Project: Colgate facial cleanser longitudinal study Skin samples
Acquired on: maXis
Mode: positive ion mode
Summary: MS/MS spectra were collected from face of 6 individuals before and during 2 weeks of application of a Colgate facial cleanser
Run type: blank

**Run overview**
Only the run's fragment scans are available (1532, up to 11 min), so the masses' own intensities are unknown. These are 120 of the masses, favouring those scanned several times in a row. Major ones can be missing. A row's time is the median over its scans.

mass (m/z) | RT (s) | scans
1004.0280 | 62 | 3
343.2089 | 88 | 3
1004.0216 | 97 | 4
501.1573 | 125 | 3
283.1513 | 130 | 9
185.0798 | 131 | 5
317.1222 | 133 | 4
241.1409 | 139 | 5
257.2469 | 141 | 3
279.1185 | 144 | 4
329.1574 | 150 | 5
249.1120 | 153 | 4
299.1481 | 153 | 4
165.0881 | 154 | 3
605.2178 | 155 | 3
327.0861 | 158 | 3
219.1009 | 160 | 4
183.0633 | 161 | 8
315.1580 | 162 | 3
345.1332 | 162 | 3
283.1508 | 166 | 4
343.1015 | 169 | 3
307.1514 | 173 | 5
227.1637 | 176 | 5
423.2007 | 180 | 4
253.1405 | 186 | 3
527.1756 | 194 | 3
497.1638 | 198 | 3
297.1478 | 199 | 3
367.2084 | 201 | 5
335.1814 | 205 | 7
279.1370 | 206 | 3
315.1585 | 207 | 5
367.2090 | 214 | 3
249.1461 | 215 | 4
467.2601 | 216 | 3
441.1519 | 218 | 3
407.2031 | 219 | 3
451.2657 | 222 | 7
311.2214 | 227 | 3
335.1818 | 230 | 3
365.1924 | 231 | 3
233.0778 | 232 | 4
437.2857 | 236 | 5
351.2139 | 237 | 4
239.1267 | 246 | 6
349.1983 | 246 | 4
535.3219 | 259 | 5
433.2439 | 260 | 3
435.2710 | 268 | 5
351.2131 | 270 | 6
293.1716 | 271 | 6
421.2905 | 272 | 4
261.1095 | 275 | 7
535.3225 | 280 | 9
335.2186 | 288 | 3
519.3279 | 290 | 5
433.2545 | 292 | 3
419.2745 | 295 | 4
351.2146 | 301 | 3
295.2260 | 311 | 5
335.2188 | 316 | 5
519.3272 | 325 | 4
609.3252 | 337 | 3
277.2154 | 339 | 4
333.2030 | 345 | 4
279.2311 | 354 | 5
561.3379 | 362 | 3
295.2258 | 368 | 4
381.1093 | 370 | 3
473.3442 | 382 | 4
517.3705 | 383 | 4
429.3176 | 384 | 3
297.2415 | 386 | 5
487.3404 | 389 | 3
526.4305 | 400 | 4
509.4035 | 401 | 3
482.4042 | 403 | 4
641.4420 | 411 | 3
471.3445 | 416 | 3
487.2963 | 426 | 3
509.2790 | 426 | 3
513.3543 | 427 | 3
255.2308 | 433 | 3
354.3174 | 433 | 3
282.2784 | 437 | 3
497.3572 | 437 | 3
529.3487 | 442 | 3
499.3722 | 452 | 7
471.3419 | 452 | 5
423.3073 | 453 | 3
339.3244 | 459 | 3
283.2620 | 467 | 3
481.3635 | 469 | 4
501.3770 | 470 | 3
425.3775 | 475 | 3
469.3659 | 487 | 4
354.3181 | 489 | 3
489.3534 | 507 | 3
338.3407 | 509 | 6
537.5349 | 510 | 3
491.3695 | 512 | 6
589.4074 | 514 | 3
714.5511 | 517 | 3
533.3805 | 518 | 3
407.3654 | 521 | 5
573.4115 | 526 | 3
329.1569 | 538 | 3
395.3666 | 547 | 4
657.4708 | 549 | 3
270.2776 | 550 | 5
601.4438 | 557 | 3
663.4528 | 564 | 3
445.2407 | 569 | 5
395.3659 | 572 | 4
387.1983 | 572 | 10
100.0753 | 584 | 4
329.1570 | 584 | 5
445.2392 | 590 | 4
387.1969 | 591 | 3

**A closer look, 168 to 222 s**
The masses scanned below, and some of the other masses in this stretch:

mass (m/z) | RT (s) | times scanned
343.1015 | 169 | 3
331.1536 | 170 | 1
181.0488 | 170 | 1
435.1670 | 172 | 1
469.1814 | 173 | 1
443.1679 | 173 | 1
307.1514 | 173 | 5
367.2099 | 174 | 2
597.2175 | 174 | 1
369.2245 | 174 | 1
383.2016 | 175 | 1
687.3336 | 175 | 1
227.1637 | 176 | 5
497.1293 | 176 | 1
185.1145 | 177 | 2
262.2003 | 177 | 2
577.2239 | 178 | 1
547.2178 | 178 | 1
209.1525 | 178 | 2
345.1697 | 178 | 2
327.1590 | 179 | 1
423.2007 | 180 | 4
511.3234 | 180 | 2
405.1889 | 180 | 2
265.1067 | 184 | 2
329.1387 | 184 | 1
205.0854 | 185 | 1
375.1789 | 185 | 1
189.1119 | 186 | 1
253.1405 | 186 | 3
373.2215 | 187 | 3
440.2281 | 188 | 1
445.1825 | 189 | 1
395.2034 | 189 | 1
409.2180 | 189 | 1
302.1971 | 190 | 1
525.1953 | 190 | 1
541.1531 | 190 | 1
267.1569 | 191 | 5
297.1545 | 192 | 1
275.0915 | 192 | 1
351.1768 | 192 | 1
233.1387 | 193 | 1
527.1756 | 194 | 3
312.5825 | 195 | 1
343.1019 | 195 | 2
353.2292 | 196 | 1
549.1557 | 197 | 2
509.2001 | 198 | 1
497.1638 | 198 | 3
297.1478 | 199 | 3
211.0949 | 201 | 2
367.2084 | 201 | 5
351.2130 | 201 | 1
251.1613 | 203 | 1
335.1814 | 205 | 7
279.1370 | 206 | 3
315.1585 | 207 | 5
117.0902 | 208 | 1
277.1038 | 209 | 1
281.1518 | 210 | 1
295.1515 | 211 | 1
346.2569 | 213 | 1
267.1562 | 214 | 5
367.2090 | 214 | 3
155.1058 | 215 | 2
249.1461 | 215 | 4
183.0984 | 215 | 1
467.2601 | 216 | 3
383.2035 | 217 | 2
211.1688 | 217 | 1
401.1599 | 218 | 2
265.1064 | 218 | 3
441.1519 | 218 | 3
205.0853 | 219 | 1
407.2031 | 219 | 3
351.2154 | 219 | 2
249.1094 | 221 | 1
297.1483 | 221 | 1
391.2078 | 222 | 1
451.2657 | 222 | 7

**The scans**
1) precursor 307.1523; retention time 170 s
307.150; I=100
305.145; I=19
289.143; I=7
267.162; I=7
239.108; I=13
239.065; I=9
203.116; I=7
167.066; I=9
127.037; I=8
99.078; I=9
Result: Losses from the precursor: H2O to 289.143.

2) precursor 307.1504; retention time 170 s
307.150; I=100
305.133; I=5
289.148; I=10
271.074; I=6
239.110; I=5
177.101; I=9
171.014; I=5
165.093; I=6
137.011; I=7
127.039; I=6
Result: Tentative composition C15H24NaO5+. This scan alone may not settle the call.

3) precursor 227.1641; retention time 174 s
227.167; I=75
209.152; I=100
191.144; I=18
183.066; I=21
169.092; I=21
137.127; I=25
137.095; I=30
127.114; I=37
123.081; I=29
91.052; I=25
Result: Losses from the precursor: 2 H2O to 191.144. By mass alone: 123.081 C8H11O+.

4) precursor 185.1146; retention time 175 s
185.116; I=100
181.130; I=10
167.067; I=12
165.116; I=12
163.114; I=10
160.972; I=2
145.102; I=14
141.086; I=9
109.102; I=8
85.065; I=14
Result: Not annotated.

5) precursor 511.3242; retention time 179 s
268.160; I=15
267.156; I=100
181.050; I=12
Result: Composition C26H48NaO8+; not identified further.

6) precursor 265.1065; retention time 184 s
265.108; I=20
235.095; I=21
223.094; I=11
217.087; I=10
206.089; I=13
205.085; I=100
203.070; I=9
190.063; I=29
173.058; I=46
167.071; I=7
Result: Composition C14H17O5+; not identified further.

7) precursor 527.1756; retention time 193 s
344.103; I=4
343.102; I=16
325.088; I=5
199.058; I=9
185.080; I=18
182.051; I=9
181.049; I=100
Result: [M+H]+ of C24H30O13; a weak lead is COc1cc(C(=O)OCC2OC(Oc3cc(OC)c(OC)c(OC)c3)C(O)C(O)C2O)cc(OC)c1O or something close to it. Likely class: Tannins.
Ranked candidates for C24H30O13 [M+H]+: COc1cc(C(=O)OCC2OC(Oc3cc(OC)c(OC)c(OC)c3)C(O)C(O)C2O)cc(OC)c1O 12%; COc1cc(OC)c(OC2OC(COC(=O)c3cc(OC)c(O)c(OC)c3)C(O)C(O)C2O)c(OC)c1 (in silico) 4%; not listed 84%

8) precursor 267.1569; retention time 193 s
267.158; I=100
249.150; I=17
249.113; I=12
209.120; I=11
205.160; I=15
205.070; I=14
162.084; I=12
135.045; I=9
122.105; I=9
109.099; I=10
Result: Composition C15H23O4+; not identified further. This scan alone may not settle the call.

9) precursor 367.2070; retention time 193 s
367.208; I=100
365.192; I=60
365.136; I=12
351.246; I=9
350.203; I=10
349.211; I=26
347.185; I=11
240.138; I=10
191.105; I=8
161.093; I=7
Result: Tentative composition C18H32NaO6+. This scan alone may not settle the call.

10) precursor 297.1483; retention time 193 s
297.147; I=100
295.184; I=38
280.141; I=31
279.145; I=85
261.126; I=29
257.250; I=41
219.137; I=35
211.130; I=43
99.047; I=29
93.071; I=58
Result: Losses from the precursor: 2 H2O to 261.126. Composition C19H21O3+; not identified further. This scan alone may not settle the call. Much of the strong signal is not assigned to this ion.

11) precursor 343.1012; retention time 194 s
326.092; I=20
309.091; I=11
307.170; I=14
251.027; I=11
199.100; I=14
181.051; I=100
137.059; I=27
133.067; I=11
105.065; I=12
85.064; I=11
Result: Assigned ions: 137.059 C8H9O2+, 85.064 C5H9O+. Tentative composition C15H19O9+.

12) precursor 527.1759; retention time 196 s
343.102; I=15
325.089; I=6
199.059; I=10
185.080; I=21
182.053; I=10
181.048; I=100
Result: Fragments: 343.102 C15H19O9+, 199.059 C9H11O5+, 185.080 C9H13O4+, 181.048 C9H9O4+. [M+H]+ of C24H30O13; a weak lead is COc1cc(C(=O)OCC2OC(Oc3cc(OC)c(OC)c(OC)c3)C(O)C(O)C2O)cc(OC)c1O or something close to it. Likely class: Tannins.
Ranked candidates for C24H30O13 [M+H]+: COc1cc(C(=O)OCC2OC(Oc3cc(OC)c(OC)c(OC)c3)C(O)C(O)C2O)cc(OC)c1O 12%; COc1cc(OC)c(OC2OC(COC(=O)c3cc(OC)c(O)c(OC)c3)C(O)C(O)C2O)c(OC)c1 (in silico) 4%; not listed 84%

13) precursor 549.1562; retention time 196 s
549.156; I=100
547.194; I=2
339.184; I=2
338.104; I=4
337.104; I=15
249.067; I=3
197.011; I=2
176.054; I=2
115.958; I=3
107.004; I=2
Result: Comes out with scan 7, and the two masses fit one molecule, C24H30O13, as [M+H]+ there and [M+Na]+ here. That would make the ion C24H30NaO13+.

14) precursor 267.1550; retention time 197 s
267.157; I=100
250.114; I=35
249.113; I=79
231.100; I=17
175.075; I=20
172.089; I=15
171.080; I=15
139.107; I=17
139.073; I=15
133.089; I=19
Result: Tentative composition C13H24NaO4+. This scan alone may not settle the call. Much of the strong signal is not assigned to this ion.

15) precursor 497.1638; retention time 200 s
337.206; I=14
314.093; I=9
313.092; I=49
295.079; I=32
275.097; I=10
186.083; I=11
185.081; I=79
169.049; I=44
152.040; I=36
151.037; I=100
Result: C23H29O12+; most likely C23H28O12 as [M+H]+. No structure assigned. This scan alone may not settle the call.
Ranked candidates for C23H28O12 [M+H]+: COc1cc(C(=O)OCC2OC(Oc3cc(OC)c(OC)c(OC)c3)C(O)C(O)C2O)ccc1O 11%; not listed 89%

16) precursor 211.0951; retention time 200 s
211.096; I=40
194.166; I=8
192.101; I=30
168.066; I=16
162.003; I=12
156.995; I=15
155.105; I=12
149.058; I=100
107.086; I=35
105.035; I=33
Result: Likely 2-(2-Hydroxyethoxy)ethyl benzoate, O=C(OCCOCCO)c1ccccc1 (C11H14O4, [M+H]+).
Ranked candidates for C11H14O4 [M+H]+: 2-(2-Hydroxyethoxy)ethyl benzoate, O=C(OCCOCCO)c1ccccc1 70%; not listed 30%

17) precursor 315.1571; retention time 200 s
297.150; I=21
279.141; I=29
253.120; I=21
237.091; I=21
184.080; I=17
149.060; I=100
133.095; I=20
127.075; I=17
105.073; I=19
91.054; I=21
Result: Tentative composition C19H23O4+.

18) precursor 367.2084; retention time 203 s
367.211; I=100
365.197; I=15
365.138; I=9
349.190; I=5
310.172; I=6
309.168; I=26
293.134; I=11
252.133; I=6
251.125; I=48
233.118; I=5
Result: Tentative composition C18H32NaO6+.
Ranked candidates for C18H32O6 [M+Na]+: CCCCCCOC1C(C2COC(C)(C)O2)OC2OC(C)(C)OC21 4%; bis(1-hydroxypropyl) 2-[(E)-oct-1-enyl]butanedioate, CCCCCCC=CC(CC(=O)OC(O)CC)C(=O)OC(O)CC 3%; 3-[2,2-bis(hydroxymethyl)butoxycarbonyl]undec-4-enoic acid, CCCCCCC=CC(CC(=O)O)C(=O)OCC(CC)(CO)CO 3%; not listed 90%

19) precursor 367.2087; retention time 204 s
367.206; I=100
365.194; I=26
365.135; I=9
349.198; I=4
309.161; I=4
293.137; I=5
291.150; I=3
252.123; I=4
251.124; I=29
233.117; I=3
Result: Losses from the precursor: H2O to 349.198. Peaks explained: 349.198 C18H30NaO5+, 293.137 C14H22NaO5+, 251.124 C12H20NaO4+. Tentative composition C18H32NaO6+.

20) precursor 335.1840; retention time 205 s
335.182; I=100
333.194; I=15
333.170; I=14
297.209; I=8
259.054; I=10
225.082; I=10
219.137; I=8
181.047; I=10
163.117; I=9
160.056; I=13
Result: Tentative composition C19H27O5+. This scan alone may not settle the call.

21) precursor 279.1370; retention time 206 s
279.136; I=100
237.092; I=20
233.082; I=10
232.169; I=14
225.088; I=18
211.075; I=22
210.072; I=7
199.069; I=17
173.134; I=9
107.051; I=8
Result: Losses from the precursor: C5H8 to 211.075. Fragment formulas: 237.092 C16H13O2+, 211.075 C14H11O2+. Tentative composition C19H19O2+.

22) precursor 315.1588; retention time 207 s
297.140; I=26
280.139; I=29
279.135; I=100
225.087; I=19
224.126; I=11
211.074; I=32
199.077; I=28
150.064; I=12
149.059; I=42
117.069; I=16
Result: C19H23O4+; most likely C19H22O4 as [M+H]+. No structure assigned.

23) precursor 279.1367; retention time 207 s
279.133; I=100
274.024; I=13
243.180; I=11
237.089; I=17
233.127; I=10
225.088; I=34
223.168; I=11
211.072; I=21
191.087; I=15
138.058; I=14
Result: Losses from the precursor: C3H6 to 237.089.

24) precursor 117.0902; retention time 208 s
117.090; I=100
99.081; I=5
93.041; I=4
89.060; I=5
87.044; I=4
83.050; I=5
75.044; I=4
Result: Fragment formulas: 99.081 C6H11O+, 89.060 C4H9O2+, 83.050 C5H7O+. C6H13O2+; most likely C6H12O2 as [M+H]+. No structure assigned. Likely class: Fatty Acyls.
Ranked candidates for C6H12O2 [M+H]+: hexanoate, CCCCCC(=O)O 37%; 4-Methylvaleric acid, CC(C)CCC(=O)O 7%; 2-Methylvaleric Acid, CCCC(C)C(=O)O 4%; 2,2-dimethylbutyric acid, CCC(C)(C)C(=O)O 3%; 2-ethylbutyric acid, CCC(CC)C(=O)O 3%; not listed 46%

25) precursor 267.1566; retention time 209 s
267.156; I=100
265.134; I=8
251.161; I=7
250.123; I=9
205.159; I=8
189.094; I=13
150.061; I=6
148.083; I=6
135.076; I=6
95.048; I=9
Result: No confident match or formula.

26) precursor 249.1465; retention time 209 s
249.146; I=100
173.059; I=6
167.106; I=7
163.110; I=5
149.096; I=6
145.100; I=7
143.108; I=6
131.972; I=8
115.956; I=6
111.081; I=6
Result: Tentative composition C13H22NaO3+. This scan alone may not settle the call.

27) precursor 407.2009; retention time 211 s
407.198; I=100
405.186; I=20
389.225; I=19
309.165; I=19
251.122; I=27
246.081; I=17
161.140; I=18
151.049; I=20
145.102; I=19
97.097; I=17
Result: By mass alone: 161.140 C6H17N4O+, 145.102 C11H13+.

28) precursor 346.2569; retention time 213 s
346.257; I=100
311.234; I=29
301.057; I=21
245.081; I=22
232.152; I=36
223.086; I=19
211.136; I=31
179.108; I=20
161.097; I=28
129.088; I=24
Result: Tentative composition C18H36NO5+. This scan alone may not settle the call. Much of the strong signal is not assigned to this ion.

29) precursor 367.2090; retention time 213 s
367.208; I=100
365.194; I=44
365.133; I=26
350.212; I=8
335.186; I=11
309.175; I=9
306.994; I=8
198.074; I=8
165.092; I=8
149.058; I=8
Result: Tentative composition C20H31O6+. This scan alone may not settle the call.

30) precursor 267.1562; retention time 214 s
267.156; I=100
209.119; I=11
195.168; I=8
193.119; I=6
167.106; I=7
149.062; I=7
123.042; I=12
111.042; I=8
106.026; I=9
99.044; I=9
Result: Tentative composition C15H23O4+. This scan alone may not settle the call.

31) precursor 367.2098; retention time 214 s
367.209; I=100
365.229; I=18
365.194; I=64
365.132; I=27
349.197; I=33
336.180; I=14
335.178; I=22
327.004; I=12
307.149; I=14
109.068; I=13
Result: Losses from the precursor: H2O to 349.197. Tentative composition C20H31O6+. This scan alone may not settle the call.

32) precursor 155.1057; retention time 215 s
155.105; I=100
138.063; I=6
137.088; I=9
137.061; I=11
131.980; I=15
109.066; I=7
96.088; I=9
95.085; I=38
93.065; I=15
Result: Losses from the precursor: C2H4O2 to 95.085.

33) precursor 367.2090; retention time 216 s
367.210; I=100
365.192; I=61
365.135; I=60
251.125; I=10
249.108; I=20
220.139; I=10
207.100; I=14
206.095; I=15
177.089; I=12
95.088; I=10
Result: Tentative composition C20H31O6+. This scan alone may not settle the call.

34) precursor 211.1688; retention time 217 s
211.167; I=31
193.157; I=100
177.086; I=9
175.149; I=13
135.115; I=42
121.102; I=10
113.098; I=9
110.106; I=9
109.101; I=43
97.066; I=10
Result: Losses from the precursor: H2O to 193.157, 2 H2O to 175.149. C13H23O2+; most likely C13H22O2 as [M+H]+. No structure assigned. This scan alone may not settle the call.

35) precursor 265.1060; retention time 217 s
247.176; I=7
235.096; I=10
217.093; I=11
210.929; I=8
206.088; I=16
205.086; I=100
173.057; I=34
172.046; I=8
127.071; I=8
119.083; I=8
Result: Losses from the precursor: C2H4O2 to 205.086. Composition C14H17O5+; not identified further. This scan alone may not settle the call.

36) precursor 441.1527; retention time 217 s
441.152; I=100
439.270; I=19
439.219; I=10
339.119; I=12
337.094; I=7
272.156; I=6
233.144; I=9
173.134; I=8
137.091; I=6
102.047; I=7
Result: Tentative composition C22H26NaO8+. This scan alone may not settle the call.

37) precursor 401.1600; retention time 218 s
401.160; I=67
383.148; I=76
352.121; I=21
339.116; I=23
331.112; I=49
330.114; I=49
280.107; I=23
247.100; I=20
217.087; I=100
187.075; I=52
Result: Losses from the precursor: H2O to 383.148. Fragments: 383.148 C23H19N4O2+, 217.087 C13H13O3+, 187.075 C12H11O2+. Tentative composition C23H21N4O3+.

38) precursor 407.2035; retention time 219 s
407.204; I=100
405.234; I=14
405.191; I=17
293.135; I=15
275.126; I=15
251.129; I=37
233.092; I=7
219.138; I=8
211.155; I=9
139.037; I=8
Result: Tentative composition C22H31O7+. This scan alone may not settle the call.

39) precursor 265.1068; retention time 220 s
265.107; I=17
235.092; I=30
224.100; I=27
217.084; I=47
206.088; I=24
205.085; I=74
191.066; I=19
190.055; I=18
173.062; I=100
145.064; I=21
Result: Losses from the precursor: C2H4O2 to 205.085. Composition C14H17O5+; not identified further. This scan alone may not settle the call. Much of the strong signal is not assigned to this ion.

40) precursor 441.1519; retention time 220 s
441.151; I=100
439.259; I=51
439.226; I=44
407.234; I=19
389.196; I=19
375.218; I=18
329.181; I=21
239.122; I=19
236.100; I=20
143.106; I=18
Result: Tentative composition C22H26NaO8+. This scan alone may not settle the call. Much of the strong signal is not assigned to this ion.

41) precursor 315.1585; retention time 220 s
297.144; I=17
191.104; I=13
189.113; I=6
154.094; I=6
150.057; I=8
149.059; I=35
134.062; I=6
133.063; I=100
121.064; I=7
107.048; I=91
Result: C19H23O4+; most likely C19H22O4 as [M+H]+. No structure assigned. This scan alone may not settle the call.
Ranked candidates for C19H22O4 [M+H]+: Platyphyllonol, O=C(CCc1ccc(O)cc1)CC(O)CCc1ccc(O)cc1 12%; not listed 88%

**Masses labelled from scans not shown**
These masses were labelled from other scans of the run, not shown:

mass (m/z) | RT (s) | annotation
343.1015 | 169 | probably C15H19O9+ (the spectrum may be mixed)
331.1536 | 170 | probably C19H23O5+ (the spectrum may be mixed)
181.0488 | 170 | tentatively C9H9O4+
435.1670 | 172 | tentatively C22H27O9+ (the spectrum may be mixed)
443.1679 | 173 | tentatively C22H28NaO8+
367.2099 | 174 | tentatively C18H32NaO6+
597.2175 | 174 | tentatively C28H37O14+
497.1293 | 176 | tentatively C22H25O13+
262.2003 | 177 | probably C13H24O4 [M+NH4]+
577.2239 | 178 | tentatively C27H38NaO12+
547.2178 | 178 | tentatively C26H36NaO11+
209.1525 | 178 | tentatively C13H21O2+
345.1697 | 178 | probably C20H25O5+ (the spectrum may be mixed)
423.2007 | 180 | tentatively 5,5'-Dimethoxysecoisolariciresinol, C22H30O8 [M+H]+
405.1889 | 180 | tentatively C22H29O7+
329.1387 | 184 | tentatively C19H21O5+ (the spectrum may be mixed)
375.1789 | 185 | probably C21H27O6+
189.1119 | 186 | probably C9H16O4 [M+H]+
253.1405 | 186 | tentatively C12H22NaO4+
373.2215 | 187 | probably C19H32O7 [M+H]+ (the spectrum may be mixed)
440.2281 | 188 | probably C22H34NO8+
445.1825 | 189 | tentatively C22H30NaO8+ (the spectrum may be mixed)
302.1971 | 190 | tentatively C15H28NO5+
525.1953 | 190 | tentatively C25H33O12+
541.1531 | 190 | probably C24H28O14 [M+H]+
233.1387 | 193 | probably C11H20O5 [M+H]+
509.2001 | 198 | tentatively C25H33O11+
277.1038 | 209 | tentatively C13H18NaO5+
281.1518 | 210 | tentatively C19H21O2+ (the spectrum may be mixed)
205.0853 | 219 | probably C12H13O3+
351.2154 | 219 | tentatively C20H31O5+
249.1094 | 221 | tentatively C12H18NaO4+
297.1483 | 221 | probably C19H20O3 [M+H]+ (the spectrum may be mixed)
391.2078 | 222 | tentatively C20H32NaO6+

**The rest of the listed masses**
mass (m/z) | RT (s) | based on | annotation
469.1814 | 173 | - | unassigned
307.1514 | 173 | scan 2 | tentatively C15H24NaO5+, in a PEG-type series, so probably a contaminant
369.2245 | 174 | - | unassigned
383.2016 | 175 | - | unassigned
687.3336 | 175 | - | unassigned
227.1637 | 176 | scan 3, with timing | probably [M+H-H2O]+ of the molecule that gives 262.2003 (C13H24O4)
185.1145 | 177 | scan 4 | unassigned
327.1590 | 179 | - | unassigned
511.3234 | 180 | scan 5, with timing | probably [2M+Na]+ of the molecule that gives 262.2003 (C13H24O4)
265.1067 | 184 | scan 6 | C14H17O5+
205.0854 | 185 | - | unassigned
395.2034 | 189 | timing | probably [M+Na]+ of the molecule that gives 373.2215 (C19H32O7)
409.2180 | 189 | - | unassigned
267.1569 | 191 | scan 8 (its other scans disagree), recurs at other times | probably C15H23O4+ (perhaps background, or a peak's tail)
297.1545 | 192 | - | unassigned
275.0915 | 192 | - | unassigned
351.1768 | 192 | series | likely a PEG-type polymer or detergent, in a series 44.026 Da apart in neutral mass
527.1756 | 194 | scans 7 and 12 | tentatively COc1cc(C(=O)OCC2OC(Oc3cc(OC)c(OC)c(OC)c3)C(O)C(O)C2O)cc(OC)c1O or an isomer, C24H30O13 [M+H]+
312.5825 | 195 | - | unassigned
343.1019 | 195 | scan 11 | tentatively C15H19O9+
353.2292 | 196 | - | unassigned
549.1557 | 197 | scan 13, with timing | probably [M+Na]+ of the molecule that gives 527.1756 (C24H30O13)
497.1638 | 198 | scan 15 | probably C23H28O12 [M+H]+
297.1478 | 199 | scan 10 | probably C19H21O3+ (the spectrum may be mixed)
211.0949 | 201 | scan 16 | likely 2-(2-Hydroxyethoxy)ethyl benzoate, C11H14O4 [M+H]+, usually a lab contaminant
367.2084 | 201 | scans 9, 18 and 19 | tentatively C18H32NaO6+
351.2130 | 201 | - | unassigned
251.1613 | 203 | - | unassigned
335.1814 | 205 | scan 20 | tentatively C19H27O5+
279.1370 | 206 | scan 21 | tentatively C19H19O2+
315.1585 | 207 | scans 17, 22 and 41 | probably C19H22O4 [M+H]+
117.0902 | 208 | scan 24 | probably C6H12O2 [M+H]+
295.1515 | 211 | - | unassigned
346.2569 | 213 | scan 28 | tentatively C18H36NO5+ (the spectrum may be mixed)
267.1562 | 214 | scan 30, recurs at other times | tentatively C15H23O4+ (perhaps background, or a peak's tail)
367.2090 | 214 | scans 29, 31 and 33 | tentatively C20H31O6+
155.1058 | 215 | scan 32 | unassigned
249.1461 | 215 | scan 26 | tentatively C13H22NaO3+
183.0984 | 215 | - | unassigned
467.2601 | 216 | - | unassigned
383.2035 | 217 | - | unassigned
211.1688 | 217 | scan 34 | probably C13H22O2 [M+H]+
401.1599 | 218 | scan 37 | tentatively C23H21N4O3+
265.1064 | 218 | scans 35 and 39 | probably C14H17O5+
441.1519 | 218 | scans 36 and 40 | tentatively C22H26NaO8+
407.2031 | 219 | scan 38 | tentatively C22H31O7+
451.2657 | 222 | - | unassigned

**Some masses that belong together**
- At 177 s, 3 masses probably come from one molecule, C13H24O4: 262.2003 [M+NH4]+, 227.1637 [M+H-H2O]+ and 511.3234 [2M+Na]+.
- At 187 s, 2 masses probably come from one molecule, C19H32O7: 373.2215 [M+H]+ and 395.2034 [M+Na]+.
- At 194 s, 2 masses probably come from one molecule, tentatively COc1cc(C(=O)OCC2OC(Oc3cc(OC)c(OC)c(OC)c3)C(O)C(O)C2O)cc(OC)c1O or an isomer (C24H30O13): 527.1756 [M+H]+ and 549.1557 [M+Na]+.